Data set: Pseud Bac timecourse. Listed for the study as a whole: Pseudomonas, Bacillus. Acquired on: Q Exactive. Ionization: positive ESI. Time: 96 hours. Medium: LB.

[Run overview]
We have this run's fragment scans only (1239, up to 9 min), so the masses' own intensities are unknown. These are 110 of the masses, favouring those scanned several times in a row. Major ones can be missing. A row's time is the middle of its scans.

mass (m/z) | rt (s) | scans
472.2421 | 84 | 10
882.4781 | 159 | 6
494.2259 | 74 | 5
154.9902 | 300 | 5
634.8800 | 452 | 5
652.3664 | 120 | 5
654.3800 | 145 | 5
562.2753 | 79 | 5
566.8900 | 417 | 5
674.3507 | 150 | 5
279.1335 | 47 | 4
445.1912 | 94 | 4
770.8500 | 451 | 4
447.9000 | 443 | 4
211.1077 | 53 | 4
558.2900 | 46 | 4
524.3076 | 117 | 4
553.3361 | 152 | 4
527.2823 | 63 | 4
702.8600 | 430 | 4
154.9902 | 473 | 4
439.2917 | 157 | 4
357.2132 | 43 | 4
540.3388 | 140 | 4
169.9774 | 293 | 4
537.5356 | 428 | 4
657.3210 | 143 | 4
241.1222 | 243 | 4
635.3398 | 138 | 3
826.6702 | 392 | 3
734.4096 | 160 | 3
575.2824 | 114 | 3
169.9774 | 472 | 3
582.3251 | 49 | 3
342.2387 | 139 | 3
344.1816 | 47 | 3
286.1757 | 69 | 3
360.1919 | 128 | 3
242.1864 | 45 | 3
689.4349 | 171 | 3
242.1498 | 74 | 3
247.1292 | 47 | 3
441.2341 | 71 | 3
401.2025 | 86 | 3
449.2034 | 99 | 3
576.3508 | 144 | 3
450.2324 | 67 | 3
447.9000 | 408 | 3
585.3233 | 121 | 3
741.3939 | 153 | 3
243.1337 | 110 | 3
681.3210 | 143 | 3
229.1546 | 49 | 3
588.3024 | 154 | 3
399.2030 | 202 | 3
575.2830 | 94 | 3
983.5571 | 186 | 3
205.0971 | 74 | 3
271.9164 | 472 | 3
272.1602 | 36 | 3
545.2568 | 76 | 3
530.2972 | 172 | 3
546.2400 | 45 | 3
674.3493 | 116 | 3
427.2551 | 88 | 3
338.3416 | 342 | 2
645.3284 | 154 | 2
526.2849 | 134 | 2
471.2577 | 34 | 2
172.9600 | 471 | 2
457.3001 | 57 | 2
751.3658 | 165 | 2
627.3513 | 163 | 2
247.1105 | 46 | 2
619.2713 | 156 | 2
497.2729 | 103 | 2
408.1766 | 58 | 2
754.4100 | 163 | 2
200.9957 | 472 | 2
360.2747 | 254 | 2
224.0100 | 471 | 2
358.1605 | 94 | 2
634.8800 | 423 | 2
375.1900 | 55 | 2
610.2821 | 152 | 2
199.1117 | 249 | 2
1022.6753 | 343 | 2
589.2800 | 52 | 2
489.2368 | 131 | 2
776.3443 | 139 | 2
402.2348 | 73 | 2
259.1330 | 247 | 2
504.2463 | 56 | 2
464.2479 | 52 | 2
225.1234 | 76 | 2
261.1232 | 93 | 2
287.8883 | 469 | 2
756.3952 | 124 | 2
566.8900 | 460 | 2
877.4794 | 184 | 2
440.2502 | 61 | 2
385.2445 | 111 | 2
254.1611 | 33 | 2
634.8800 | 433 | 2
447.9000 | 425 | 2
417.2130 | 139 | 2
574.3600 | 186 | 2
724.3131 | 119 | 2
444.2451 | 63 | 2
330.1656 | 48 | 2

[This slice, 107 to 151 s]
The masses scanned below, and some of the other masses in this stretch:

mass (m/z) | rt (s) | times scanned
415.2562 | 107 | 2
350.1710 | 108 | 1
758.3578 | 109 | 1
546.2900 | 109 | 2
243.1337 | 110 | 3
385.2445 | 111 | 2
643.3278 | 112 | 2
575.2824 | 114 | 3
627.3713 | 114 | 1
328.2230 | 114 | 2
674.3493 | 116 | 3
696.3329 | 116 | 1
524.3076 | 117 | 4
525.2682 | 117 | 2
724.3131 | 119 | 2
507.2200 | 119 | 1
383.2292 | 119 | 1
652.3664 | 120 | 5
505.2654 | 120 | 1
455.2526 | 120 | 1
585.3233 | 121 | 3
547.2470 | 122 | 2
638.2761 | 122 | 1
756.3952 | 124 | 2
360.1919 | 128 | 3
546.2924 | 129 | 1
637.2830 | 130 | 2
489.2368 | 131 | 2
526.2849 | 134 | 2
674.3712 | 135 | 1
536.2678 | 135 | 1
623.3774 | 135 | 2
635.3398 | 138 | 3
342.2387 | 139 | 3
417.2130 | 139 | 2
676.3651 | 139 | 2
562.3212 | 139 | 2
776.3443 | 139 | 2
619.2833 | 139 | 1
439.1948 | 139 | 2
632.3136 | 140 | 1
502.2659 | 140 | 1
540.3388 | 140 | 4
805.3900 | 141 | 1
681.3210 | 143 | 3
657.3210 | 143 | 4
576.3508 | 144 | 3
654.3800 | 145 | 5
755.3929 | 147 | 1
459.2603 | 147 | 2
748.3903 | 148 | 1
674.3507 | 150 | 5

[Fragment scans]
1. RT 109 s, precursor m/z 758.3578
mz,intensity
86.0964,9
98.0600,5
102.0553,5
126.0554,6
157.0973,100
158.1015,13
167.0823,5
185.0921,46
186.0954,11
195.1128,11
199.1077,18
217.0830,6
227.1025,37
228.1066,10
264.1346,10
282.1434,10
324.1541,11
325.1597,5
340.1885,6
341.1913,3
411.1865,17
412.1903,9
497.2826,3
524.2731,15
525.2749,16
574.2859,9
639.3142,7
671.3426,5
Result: Formula C39H45F2N9O5 ([M+H]+), rings plus double bonds: 21. No structure assigned.
Peaks: 86.0964 C5H12N+; 98.0600 C5H8NO+; 102.0553 C4H8NO2+; 157.0973 C7H13N2O2+; 185.0921 C8H13N2O3+; 195.1128 C10H15N2O2+; 199.1077 C9H15N2O3+; 227.1025 C10H15N2O4+; 671.3426 C39H43N8O3+

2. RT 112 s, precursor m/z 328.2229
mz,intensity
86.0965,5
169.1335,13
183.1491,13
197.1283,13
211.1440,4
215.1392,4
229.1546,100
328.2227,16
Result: Ion C16H30N3O4+, likely [M+H]+ of C16H29N3O4; structure open. Class: Carboxylic acids and derivatives.
Candidates for C16H29N3O4 [M+H]+, with the chance of each: 50% Diprotin B, CC(C)CC(NC(=O)C1CCCN1C(=O)C(N)C(C)C)C(=O)O; 31% CCC(C)C(NC(=O)C1CCCN1C(=O)C(N)C(C)C)C(=O)O; 19% other
Peaks: 86.0965 C5H12N+; 169.1335 C9H17N2O+; 183.1491 C10H19N2O+; 197.1283 C10H17N2O2+; 211.1440 C11H19N2O2+; 229.1546 C11H21N2O3+ (loss of C5H9NO); 328.2227 C16H30N3O4+ precursor

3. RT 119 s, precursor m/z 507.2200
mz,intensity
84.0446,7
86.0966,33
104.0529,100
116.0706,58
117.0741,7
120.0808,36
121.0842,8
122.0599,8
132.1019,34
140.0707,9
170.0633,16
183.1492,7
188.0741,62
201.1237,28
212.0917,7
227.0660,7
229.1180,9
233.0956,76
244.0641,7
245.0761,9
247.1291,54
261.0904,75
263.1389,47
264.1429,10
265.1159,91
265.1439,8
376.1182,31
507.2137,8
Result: Fragments with one fitting formula: 140.0707 C7H10NO2+, 132.1019 C6H14NO2+, 120.0808 C8H10N+, 116.0706 C5H10NO2+, 86.0966 C5H12N+, 84.0446 C4H6NO+. Often a marker: 120.0808 (phenylalanine immonium), 86.0966 (leucine or isoleucine immonium); isomers are possible.

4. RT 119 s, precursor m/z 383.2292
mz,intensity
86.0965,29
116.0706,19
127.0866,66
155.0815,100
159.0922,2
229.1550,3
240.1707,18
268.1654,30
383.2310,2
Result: Ion C18H31N4O5+, likely [M+H]+ of C18H30N4O5; structure open. Class: Polypeptides.
Candidates for C18H30N4O5 [M+H]+, with the chance of each: 18% CCC(C)C(NC(=O)C1CCCN1C(=O)CN)C(=O)N1CCCC1C(=O)O; 8% CC(C)CC(NC(=O)C1CCCN1C(=O)CN)C(=O)N1CCCC1C(=O)O (in silico); 74% other
Peaks: 86.0965 C5H12N+; 116.0706 C5H10NO2+; 127.0866 C6H11N2O+; 155.0815 C7H11N2O2+; 240.1707 C12H22N3O2+; 268.1654 C13H22N3O3+; 383.2310 C18H31N4O5+ precursor

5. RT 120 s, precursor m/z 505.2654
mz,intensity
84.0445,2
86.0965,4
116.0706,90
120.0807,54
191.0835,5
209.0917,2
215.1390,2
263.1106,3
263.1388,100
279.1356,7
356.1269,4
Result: Ion C25H37N4O7+, likely [M+H]+ of C25H36N4O7; structure open.
Peaks: 86.0965 C5H12N+; 116.0706 C5H10NO2+; 120.0807 C8H10N+; 263.1388 C14H19N2O3+

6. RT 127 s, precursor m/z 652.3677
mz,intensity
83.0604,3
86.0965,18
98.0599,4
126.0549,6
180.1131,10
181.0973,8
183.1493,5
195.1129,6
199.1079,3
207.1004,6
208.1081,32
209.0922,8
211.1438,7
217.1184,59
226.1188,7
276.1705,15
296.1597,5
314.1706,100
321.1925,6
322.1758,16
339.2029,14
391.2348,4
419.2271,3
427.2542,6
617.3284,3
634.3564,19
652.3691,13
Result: Ion C30H50N7O9+, likely [M+H]+ of C30H49N7O9; structure open. Class: Polypeptides.
Candidates for C30H49N7O9 [M+H]+, with the chance of each: 16% CC(C)CC(NC(=O)C1CCCN1C(=O)C(N)CCC(N)=O)C(=O)N1CCCC1C(=O)N1CCCC1C(=O)NC(C(=O)O)C(C)O (in silico); 84% other
Peaks: 86.0965 C5H12N+; 98.0599 C5H8NO+; 126.0549 C6H8NO2+; 180.1131 C9H14N3O+; 181.0973 C9H13N2O2+; 183.1493 C10H19N2O+; 195.1129 C10H15N2O2+; 208.1081 C10H14N3O2+; 209.0922 C10H13N2O3+; 211.1438 C11H19N2O2+; 217.1184 C9H17N2O4+; 226.1188 C10H16N3O3+; 276.1705 C15H22N3O2+; 296.1597 C14H22N3O4+; 314.1706 C14H24N3O5+; 321.1925 C16H25N4O3+; 322.1758 C16H24N3O4+; 427.2542 C20H35N4O6+; 634.3564 C30H48N7O8+ (loss of H2O); 652.3691 C30H50N7O9+ precursor

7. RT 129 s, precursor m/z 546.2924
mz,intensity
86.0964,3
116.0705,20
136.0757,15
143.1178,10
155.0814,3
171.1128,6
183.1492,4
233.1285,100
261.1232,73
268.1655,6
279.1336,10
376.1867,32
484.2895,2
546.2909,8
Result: Ion C27H40N5O7+, likely [M+H]+ of C27H39N5O7; structure open. Class: Polypeptides.
Candidates for C27H39N5O7 [M+H]+, with the chance of each: 9% CC(N)C(=O)NC(C(=O)N1CCCC1C(=O)NC(Cc1ccc(O)cc1)C(=O)N1CCCC1C(=O)O)C(C)C; 3% CCC(C)C(NC(=O)CN)C(=O)N1CCCC1C(=O)NC(Cc1ccc(O)cc1)C(=O)N1CCCC1C(=O)O (in silico); 88% other
Peaks: 116.0705 C5H10NO2+; 136.0757 C8H10NO+; 143.1178 C7H15N2O+; 171.1128 C8H15N2O2+; 183.1492 C10H19N2O+; 233.1285 C13H17N2O2+; 261.1232 C14H17N2O3+; 268.1655 C13H22N3O3+; 279.1336 C14H19N2O4+; 376.1867 C19H26N3O5+; 546.2909 C27H40N5O7+ precursor

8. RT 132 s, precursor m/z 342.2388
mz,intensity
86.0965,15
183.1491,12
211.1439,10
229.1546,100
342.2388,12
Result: diprotin A, C17H31N3O4, [M+H]+, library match (level 2). SMILES CCC(C)C(N)C(=O)N1CCCC1C(=O)NC(C(=O)O)C(C)CC No standard was run, so an isomer is possible. Compound class: Organic acids and derivatives > Carboxylic acids and derivatives.
Peaks: 86.0965 C5H12N+; 183.1491 C10H19N2O+; 211.1439 C11H19N2O2+; 229.1546 C11H21N2O3+; 342.2388 C17H32N3O4+ precursor

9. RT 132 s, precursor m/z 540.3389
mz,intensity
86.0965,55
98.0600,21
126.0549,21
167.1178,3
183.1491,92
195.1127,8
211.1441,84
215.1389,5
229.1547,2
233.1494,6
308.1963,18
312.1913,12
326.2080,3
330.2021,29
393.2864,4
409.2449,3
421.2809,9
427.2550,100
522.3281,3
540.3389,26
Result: Ion C26H46N5O7+, likely [M+H]+ of C26H45N5O7; structure open. Class: Polypeptides.
Candidates for C26H45N5O7 [M+H]+, with the chance of each: 46% CCC(C)C(N)C(=O)N1CCCC1C(=O)N1CCCC1C(=O)NC(CC(C)C)C(=O)NC(C(=O)O)C(C)O; 4% CCC(C)C(N)C(=O)N1CCCC1C(=O)N1CCCC1C(=O)NC(C(=O)NC(C(=O)O)C(C)O)C(C)CC (in silico); 3% CC(C)CC(N)C(=O)N1CCCC1C(=O)N1CCCC1C(=O)NC(CC(C)C)C(=O)NC(C(=O)O)C(C)O (in silico); 47% other
Peaks: 86.0965 C5H12N+; 98.0600 C5H8NO+; 126.0549 C6H8NO2+; 183.1491 C10H19N2O+; 195.1127 C10H15N2O2+; 211.1441 C11H19N2O2+; 215.1389 C10H19N2O3+; 233.1494 C10H21N2O4+; 308.1963 C16H26N3O3+; 312.1913 C15H26N3O4+; 330.2021 C15H28N3O5+; 421.2809 C22H37N4O4+; 427.2550 C20H35N4O6+; 540.3389 C26H46N5O7+ precursor

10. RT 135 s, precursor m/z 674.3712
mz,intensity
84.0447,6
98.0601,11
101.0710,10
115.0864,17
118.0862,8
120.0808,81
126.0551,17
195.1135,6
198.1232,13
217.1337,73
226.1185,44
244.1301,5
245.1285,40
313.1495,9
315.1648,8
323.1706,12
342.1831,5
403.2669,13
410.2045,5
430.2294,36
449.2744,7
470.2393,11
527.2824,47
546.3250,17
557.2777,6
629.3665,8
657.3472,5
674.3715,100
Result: Fragments with one fitting formula: 126.0551 C6H8NO2+, 120.0808 C8H10N+, 118.0862 C5H12NO2+, 115.0864 C5H11N2O+, 101.0710 C4H9N2O+, 98.0601 C5H8NO+, 84.0447 C4H6NO+. Often a marker: 120.0808 (phenylalanine immonium); isomers are possible.

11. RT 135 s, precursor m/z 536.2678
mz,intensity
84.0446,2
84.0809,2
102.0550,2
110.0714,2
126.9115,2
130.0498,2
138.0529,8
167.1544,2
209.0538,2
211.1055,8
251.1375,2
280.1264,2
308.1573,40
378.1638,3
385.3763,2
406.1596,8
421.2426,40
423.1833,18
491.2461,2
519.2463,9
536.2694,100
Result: Ion C23H39N5NaO8+, likely [M+Na]+ of C23H39N5O8; structure open. Class: Polypeptides.
Peaks: 84.0446 C4H6NO+; 84.0809 C5H10N+; 102.0550 C4H8NO2+; 110.0714 C5H8N3+; 130.0498 C5H8NO3+; 138.0529 C5H9NNaO2+; 167.1544 C10H19N2+; 209.0538 C7H10N2NaO4+; 211.1055 C8H16N2NaO3+; 406.1596 C17H25N3NaO7+; 423.1833 C17H28N4NaO7+; 491.2461 C22H36N4NaO7+ (loss of CH3NO); 536.2694 C23H39N5NaO8+ precursor

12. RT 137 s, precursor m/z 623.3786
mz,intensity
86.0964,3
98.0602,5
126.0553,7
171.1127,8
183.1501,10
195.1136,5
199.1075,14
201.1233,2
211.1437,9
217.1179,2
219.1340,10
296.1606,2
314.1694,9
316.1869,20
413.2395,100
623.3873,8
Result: Ion C30H51N6O8+, likely [M+H]+ of C30H50N6O8; structure open. Class: Polypeptides.
Candidates for C30H50N6O8 [M+H]+, with the chance of each: 18% CCC(C)C(NC(=O)C1CCCN1)C(=O)N1CCCC1C(=O)N1CCCC1C(=O)NC(C(=O)NC(C(=O)O)C(C)C)C(C)O (in silico); 82% other
Peaks: 98.0602 C5H8NO+; 126.0553 C6H8NO2+; 171.1127 C8H15N2O2+; 183.1501 C10H19N2O+; 195.1136 C10H15N2O2+; 199.1075 C9H15N2O3+; 211.1437 C11H19N2O2+; 219.1340 C9H19N2O4+; 316.1869 C14H26N3O5+; 413.2395 C19H33N4O6+

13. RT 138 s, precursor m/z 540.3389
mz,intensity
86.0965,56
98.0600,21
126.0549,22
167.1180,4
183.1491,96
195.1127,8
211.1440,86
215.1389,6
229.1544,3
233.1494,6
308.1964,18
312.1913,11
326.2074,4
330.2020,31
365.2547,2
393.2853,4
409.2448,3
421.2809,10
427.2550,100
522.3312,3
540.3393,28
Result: Ion C26H46N5O7+, likely [M+H]+ of C26H45N5O7; structure open. Class: Polypeptides.
Candidates for C26H45N5O7 [M+H]+, with the chance of each: 46% CCC(C)C(N)C(=O)N1CCCC1C(=O)N1CCCC1C(=O)NC(CC(C)C)C(=O)NC(C(=O)O)C(C)O; 4% CCC(C)C(N)C(=O)N1CCCC1C(=O)N1CCCC1C(=O)NC(C(=O)NC(C(=O)O)C(C)O)C(C)CC (in silico); 3% CC(C)CC(N)C(=O)N1CCCC1C(=O)N1CCCC1C(=O)NC(CC(C)C)C(=O)NC(C(=O)O)C(C)O (in silico); 47% other
Peaks: 86.0965 C5H12N+; 98.0600 C5H8NO+; 126.0549 C6H8NO2+; 183.1491 C10H19N2O+; 195.1127 C10H15N2O2+; 211.1440 C11H19N2O2+; 215.1389 C10H19N2O3+; 233.1494 C10H21N2O4+; 308.1964 C16H26N3O3+; 312.1913 C15H26N3O4+; 330.2020 C15H28N3O5+; 421.2809 C22H37N4O4+; 427.2550 C20H35N4O6+; 540.3393 C26H46N5O7+ precursor

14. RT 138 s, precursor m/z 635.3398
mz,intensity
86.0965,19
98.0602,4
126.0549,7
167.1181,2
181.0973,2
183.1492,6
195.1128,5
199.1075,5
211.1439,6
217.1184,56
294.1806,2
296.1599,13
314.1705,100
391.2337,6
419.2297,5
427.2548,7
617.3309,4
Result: Ion C30H47N6O9+, likely [M+H]+ of C30H46N6O9; structure open. Class: Polypeptides.
Candidates for C30H46N6O9 [M+H]+, with the chance of each: 13% CC(C)CC(NC(=O)C1CCCN1C(=O)C1CCC(=O)N1)C(=O)N1CCCC1C(=O)N1CCCC1C(=O)NC(C(=O)O)C(C)O (in silico); 3% CCC(C)C(NC(=O)C1CCCN1C(=O)C1CCC(=O)N1)C(=O)N1CCCC1C(=O)N1CCCC1C(=O)NC(C(=O)O)C(C)O (in silico); 84% other
Peaks: 86.0965 C5H12N+; 126.0549 C6H8NO2+; 183.1492 C10H19N2O+; 195.1128 C10H15N2O2+; 199.1075 C9H15N2O3+; 211.1439 C11H19N2O2+; 217.1184 C9H17N2O4+; 296.1599 C14H22N3O4+; 314.1705 C14H24N3O5+; 419.2297 C21H31N4O5+; 427.2548 C20H35N4O6+; 617.3309 C30H45N6O8+ (loss of H2O)

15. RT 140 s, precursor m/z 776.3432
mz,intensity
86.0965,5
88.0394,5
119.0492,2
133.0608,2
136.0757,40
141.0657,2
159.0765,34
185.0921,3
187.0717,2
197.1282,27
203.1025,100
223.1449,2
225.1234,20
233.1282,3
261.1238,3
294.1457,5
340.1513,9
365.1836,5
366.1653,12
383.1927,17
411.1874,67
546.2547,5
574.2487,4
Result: Ion C35H50N7O13+, likely [M+H]+ of C35H49N7O13; structure open. Class: Polypeptides.
Candidates for C35H49N7O13 [M+H]+, with the chance of each: 10% CC(C)CC(NC(=O)C1CCC(=O)N1)C(=O)NC(CC(=O)O)C(=O)NC(C)C(=O)NC(Cc1ccc(O)cc1)C(=O)N1CCCC1C(=O)NC(CO)C(=O)O (in silico); 90% other
Peaks: 86.0965 C5H12N+; 88.0394 C3H6NO2+; 136.0757 C8H10NO+; 159.0765 C6H11N2O3+; 197.1282 C10H17N2O2+; 203.1025 C8H15N2O4+; 225.1234 C11H17N2O3+; 366.1653 C17H24N3O6+

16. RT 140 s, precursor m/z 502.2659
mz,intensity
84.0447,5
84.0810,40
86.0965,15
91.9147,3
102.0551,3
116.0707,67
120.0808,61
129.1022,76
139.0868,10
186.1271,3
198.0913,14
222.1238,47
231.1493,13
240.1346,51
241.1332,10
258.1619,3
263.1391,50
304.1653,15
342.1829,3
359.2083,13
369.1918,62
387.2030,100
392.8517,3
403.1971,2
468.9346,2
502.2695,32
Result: Ion C25H36N5O6+, likely [M+H]+ of C25H35N5O6; structure open.
Candidates for C25H35N5O6 [M+H]+, with the chance of each: 20% NCCCCC(NC(=O)C1CCC(=O)N1)C(=O)NC(Cc1ccccc1)C(=O)N1CCCC1C(=O)O (in silico); 80% other
Peaks: 84.0447 C4H6NO+; 84.0810 C5H10N+; 86.0965 C5H12N+; 116.0707 C5H10NO2+; 120.0808 C8H10N+; 129.1022 C6H13N2O+; 139.0868 C7H11N2O+; 198.0913 C13H12NO+; 222.1238 C11H16N3O2+; 231.1493 C14H19N2O+; 240.1346 C11H18N3O3+; 241.1332 C15H17N2O+; 263.1391 C14H19N2O3+; 304.1653 C16H22N3O3+; 359.2083 C19H27N4O3+; 369.1918 C20H25N4O3+; 387.2030 C20H27N4O4+; 502.2695 C25H36N5O6+ precursor

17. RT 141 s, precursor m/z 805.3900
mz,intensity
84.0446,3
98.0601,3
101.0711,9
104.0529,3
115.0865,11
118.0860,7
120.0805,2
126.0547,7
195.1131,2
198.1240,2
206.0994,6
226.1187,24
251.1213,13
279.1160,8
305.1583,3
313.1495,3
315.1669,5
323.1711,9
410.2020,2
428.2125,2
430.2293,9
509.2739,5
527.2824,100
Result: Ion C37H57N8O10S+, likely [M+H]+ of C37H56N8O10S; structure open.
Candidates for C37H56N8O10S [M+H]+, with the chance of each: 19% CSCCC(N)C(=O)NC(Cc1ccccc1)C(=O)N1CCCC1C(=O)N1CCCC1C(=O)NC(CCC(N)=O)C(=O)NC(CO)C(=O)NC(C(=O)O)C(C)C (in silico); 81% other
Peaks: 101.0711 C4H9N2O+; 115.0865 C5H11N2O+; 118.0860 C5H12NO2+; 126.0547 C6H8NO2+; 226.1187 C10H16N3O3+

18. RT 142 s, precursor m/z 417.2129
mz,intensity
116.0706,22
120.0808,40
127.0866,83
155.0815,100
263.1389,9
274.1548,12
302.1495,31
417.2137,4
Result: Ion C21H29N4O5+, likely [M+H]+ of C21H28N4O5; structure open. Class: Polypeptides.
Candidates for C21H28N4O5 [M+H]+, with the chance of each: 21% NCC(=O)N1CCCC1C(=O)NC(Cc1ccccc1)C(=O)N1CCCC1C(=O)O (in silico); 79% other
Peaks: 116.0706 C5H10NO2+; 120.0808 C8H10N+; 127.0866 C6H11N2O+; 155.0815 C7H11N2O2+; 263.1389 C14H19N2O3+; 274.1548 C15H20N3O2+; 302.1495 C16H20N3O3+; 417.2137 C21H29N4O5+ precursor

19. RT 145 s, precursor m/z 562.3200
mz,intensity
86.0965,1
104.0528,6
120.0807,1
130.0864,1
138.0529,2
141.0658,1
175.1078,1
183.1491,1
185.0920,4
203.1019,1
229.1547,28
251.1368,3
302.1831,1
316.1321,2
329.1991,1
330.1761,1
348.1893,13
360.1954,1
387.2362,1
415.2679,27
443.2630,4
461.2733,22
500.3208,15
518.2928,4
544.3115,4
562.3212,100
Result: This mass peaks at the same time as that of scan 9, and the two masses fit one molecule, C26H45N5O7, as [M+H]+ there and [M+Na]+ here. [M+Na]+ of C26H45N5O7; a weak lead is CCC(C)C(N)C(=O)N1CCCC1C(=O)N1CCCC1C(=O)NC(CC(C)C)C(=O)NC(C(=O)O)C(C)O or something close to it. Class: Polypeptides.
Candidates for C26H45N5O7 [M+Na]+, with the chance of each: 26% CCC(C)C(N)C(=O)N1CCCC1C(=O)N1CCCC1C(=O)NC(CC(C)C)C(=O)NC(C(=O)O)C(C)O; 5% CCC(C)C(N)C(=O)N1CCCC1C(=O)N1CCCC1C(=O)NC(C(=O)NC(C(=O)O)C(C)O)C(C)CC (in silico); 3% CC(C)CC(N)C(=O)N1CCCC1C(=O)N1CCCC1C(=O)NC(CC(C)C)C(=O)NC(C(=O)O)C(C)O (in silico); 3% CCC(C)C(NC(=O)C1CCCN1C(=O)C1CCCN1C(=O)C(N)CC(C)C)C(=O)NC(C(=O)O)C(C)O (in silico); 63% other
Peaks: 86.0965 C5H12N+; 138.0529 C5H9NNaO2+; 185.0920 C8H13N2O3+; 203.1019 C8H15N2O4+; 229.1547 C11H21N2O3+; 251.1368 C11H20N2NaO3+; 443.2630 C22H36N4NaO4+; 461.2733 C22H38N4NaO5+; 500.3208 C25H43N5NaO4+ (loss of CH2O3); 518.2928 C24H41N5NaO6+ (loss of C2H4O); 544.3115 C26H43N5NaO6+ (loss of H2O); 562.3212 C26H45N5NaO7+ precursor

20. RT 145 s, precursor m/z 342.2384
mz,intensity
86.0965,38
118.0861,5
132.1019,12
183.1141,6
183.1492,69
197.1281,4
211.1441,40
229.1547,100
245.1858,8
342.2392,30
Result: [M+H]+ of C17H31N3O4. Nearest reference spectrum diprotin A, C1CC(C(=O)NC(C(=O)O)C(C)CC)N(C(=O)C(N)C(C)CC)C1; the fit is partial, so an isomer is as likely. Belongs to Organic acids and derivatives > Carboxylic acids and derivatives.
Peaks: 86.0965 C5H12N+; 132.1019 C6H14NO2+; 183.1492 C10H19N2O+; 211.1441 C11H19N2O2+; 229.1547 C11H21N2O3+; 342.2392 C17H32N3O4+ precursor

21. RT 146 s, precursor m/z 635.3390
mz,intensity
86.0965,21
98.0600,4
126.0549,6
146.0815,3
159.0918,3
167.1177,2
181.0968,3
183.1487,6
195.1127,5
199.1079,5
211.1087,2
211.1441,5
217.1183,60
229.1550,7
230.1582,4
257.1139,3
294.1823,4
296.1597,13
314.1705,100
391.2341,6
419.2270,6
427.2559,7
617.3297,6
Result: Ion C30H47N6O9+, likely [M+H]+ of C30H46N6O9; structure open. Class: Polypeptides.
Candidates for C30H46N6O9 [M+H]+, with the chance of each: 13% CC(C)CC(NC(=O)C1CCCN1C(=O)C1CCC(=O)N1)C(=O)N1CCCC1C(=O)N1CCCC1C(=O)NC(C(=O)O)C(C)O (in silico); 3% CCC(C)C(NC(=O)C1CCCN1C(=O)C1CCC(=O)N1)C(=O)N1CCCC1C(=O)N1CCCC1C(=O)NC(C(=O)O)C(C)O (in silico); 84% other
Peaks: 86.0965 C5H12N+; 126.0549 C6H8NO2+; 183.1487 C10H19N2O+; 195.1127 C10H15N2O2+; 199.1079 C9H15N2O3+; 211.1441 C11H19N2O2+; 217.1183 C9H17N2O4+; 229.1550 C11H21N2O3+; 296.1597 C14H22N3O4+; 314.1705 C14H24N3O5+; 427.2559 C20H35N4O6+; 617.3297 C30H45N6O8+ (loss of H2O)

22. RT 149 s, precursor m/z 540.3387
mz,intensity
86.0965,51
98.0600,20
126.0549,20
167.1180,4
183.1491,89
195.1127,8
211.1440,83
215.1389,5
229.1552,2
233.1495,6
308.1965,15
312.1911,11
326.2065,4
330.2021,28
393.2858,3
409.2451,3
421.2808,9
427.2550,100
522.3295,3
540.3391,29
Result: Elutes with scan 19, and together they fit one molecule, C26H45N5O7, as [M+Na]+ there and [M+H]+ here. That would make the ion C26H46N5O7+.
Candidates for C26H45N5O7 [M+H]+, with the chance of each: 46% CCC(C)C(N)C(=O)N1CCCC1C(=O)N1CCCC1C(=O)NC(CC(C)C)C(=O)NC(C(=O)O)C(C)O; 4% CCC(C)C(N)C(=O)N1CCCC1C(=O)N1CCCC1C(=O)NC(C(=O)NC(C(=O)O)C(C)O)C(C)CC (in silico); 3% CC(C)CC(N)C(=O)N1CCCC1C(=O)N1CCCC1C(=O)NC(CC(C)C)C(=O)NC(C(=O)O)C(C)O (in silico); 47% other
Peaks: 86.0965 C5H12N+; 98.0600 C5H8NO+; 126.0549 C6H8NO2+; 183.1491 C10H19N2O+; 195.1127 C10H15N2O2+; 211.1440 C11H19N2O2+; 215.1389 C10H19N2O3+; 233.1495 C10H21N2O4+; 308.1965 C16H26N3O3+; 312.1911 C15H26N3O4+; 330.2021 C15H28N3O5+; 421.2808 C22H37N4O4+; 427.2550 C20H35N4O6+; 540.3391 C26H46N5O7+ precursor

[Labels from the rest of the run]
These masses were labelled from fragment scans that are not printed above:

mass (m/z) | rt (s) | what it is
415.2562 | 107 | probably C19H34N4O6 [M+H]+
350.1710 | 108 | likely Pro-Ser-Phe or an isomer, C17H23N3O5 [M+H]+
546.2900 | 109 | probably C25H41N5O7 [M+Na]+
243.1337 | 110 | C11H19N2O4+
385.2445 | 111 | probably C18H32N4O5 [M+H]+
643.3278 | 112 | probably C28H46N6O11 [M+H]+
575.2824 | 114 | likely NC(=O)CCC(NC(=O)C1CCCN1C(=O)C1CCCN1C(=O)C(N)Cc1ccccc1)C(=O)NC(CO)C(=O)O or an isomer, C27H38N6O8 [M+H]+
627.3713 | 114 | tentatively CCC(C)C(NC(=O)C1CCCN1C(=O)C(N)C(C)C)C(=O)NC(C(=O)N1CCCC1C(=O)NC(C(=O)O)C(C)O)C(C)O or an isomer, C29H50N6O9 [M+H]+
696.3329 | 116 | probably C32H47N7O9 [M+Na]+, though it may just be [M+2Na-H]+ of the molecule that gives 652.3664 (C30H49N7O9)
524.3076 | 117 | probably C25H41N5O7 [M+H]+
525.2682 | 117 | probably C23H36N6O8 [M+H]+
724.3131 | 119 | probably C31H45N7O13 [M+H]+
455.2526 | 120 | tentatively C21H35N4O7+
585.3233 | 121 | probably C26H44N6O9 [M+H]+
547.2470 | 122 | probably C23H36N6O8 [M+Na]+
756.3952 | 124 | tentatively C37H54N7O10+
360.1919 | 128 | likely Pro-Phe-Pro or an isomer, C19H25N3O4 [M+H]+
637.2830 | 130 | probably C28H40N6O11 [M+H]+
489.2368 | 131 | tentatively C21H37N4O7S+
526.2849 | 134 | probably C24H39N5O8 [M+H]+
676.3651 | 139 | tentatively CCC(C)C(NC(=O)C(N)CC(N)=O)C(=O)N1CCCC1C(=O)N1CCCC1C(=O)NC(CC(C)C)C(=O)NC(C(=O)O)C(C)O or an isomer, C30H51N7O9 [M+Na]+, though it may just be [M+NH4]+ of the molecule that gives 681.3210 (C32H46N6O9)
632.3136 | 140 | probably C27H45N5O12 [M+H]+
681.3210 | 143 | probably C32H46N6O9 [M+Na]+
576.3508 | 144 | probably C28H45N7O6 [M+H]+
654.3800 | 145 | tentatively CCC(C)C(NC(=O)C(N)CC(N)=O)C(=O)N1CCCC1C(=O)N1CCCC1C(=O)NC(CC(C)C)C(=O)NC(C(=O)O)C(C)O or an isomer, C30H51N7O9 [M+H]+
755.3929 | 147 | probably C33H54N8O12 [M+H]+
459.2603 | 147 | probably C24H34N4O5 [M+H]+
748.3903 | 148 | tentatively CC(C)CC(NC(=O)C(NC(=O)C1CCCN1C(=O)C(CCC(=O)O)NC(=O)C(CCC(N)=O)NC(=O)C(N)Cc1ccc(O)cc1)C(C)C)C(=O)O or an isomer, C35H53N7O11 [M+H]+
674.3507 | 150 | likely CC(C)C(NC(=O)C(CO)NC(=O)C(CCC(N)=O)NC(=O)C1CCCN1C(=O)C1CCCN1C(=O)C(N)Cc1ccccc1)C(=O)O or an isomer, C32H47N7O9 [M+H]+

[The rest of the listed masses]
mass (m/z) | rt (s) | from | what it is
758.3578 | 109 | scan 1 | probably C39H45F2N9O5 [M+H]+
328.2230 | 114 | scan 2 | probably C16H29N3O4 [M+H]+
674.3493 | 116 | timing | probably [M+Na]+ of the molecule that gives 652.3664 (C30H49N7O9)
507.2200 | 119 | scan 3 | unknown
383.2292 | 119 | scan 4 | probably C18H30N4O5 [M+H]+
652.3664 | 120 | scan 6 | probably C30H49N7O9 [M+H]+
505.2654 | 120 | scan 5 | probably C25H36N4O7 [M+H]+
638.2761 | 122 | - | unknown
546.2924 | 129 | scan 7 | probably C27H39N5O7 [M+H]+
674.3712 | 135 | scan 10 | unknown
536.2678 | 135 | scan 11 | probably C23H39N5O8 [M+Na]+
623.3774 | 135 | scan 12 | probably C30H50N6O8 [M+H]+
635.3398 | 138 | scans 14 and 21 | probably C30H46N6O9 [M+H]+
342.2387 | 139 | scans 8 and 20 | putatively diprotin A or an isomer, C17H31N3O4 [M+H]+
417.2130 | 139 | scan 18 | probably C21H28N4O5 [M+H]+
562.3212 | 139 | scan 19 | tentatively CCC(C)C(N)C(=O)N1CCCC1C(=O)N1CCCC1C(=O)NC(CC(C)C)C(=O)NC(C(=O)O)C(C)O or an isomer, C26H45N5O7 [M+Na]+
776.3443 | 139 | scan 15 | probably C35H49N7O13 [M+H]+
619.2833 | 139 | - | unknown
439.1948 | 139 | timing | probably [M+Na]+ of the molecule that gives 417.2130 (C21H28N4O5)
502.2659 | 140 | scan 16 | probably C25H35N5O6 [M+H]+
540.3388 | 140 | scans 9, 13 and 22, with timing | probably [M+H]+ of the molecule that gives 562.3212 (C26H45N5O7)
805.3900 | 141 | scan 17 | probably C37H56N8O10S [M+H]+
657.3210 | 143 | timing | probably [M+Na]+ of the molecule that gives 635.3398 (C30H46N6O9)

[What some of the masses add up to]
- At 120 s, 2 masses probably come from one molecule, C30H49N7O9: 652.3664 [M+H]+ and 674.3493 [M+Na]+.
- At 138 s, 2 masses probably come from one molecule, C30H46N6O9: 635.3398 [M+H]+ and 657.3210 [M+Na]+.
- At 139 s, 2 masses probably come from one molecule, C21H28N4O5: 417.2130 [M+H]+ and 439.1948 [M+Na]+.
- At 139 s, 2 masses probably come from one molecule, tentatively CCC(C)C(N)C(=O)N1CCCC1C(=O)N1CCCC1C(=O)NC(CC(C)C)C(=O)NC(C(=O)O)C(C)O or an isomer (C26H45N5O7): 562.3212 [M+Na]+ and 540.3388 [M+H]+.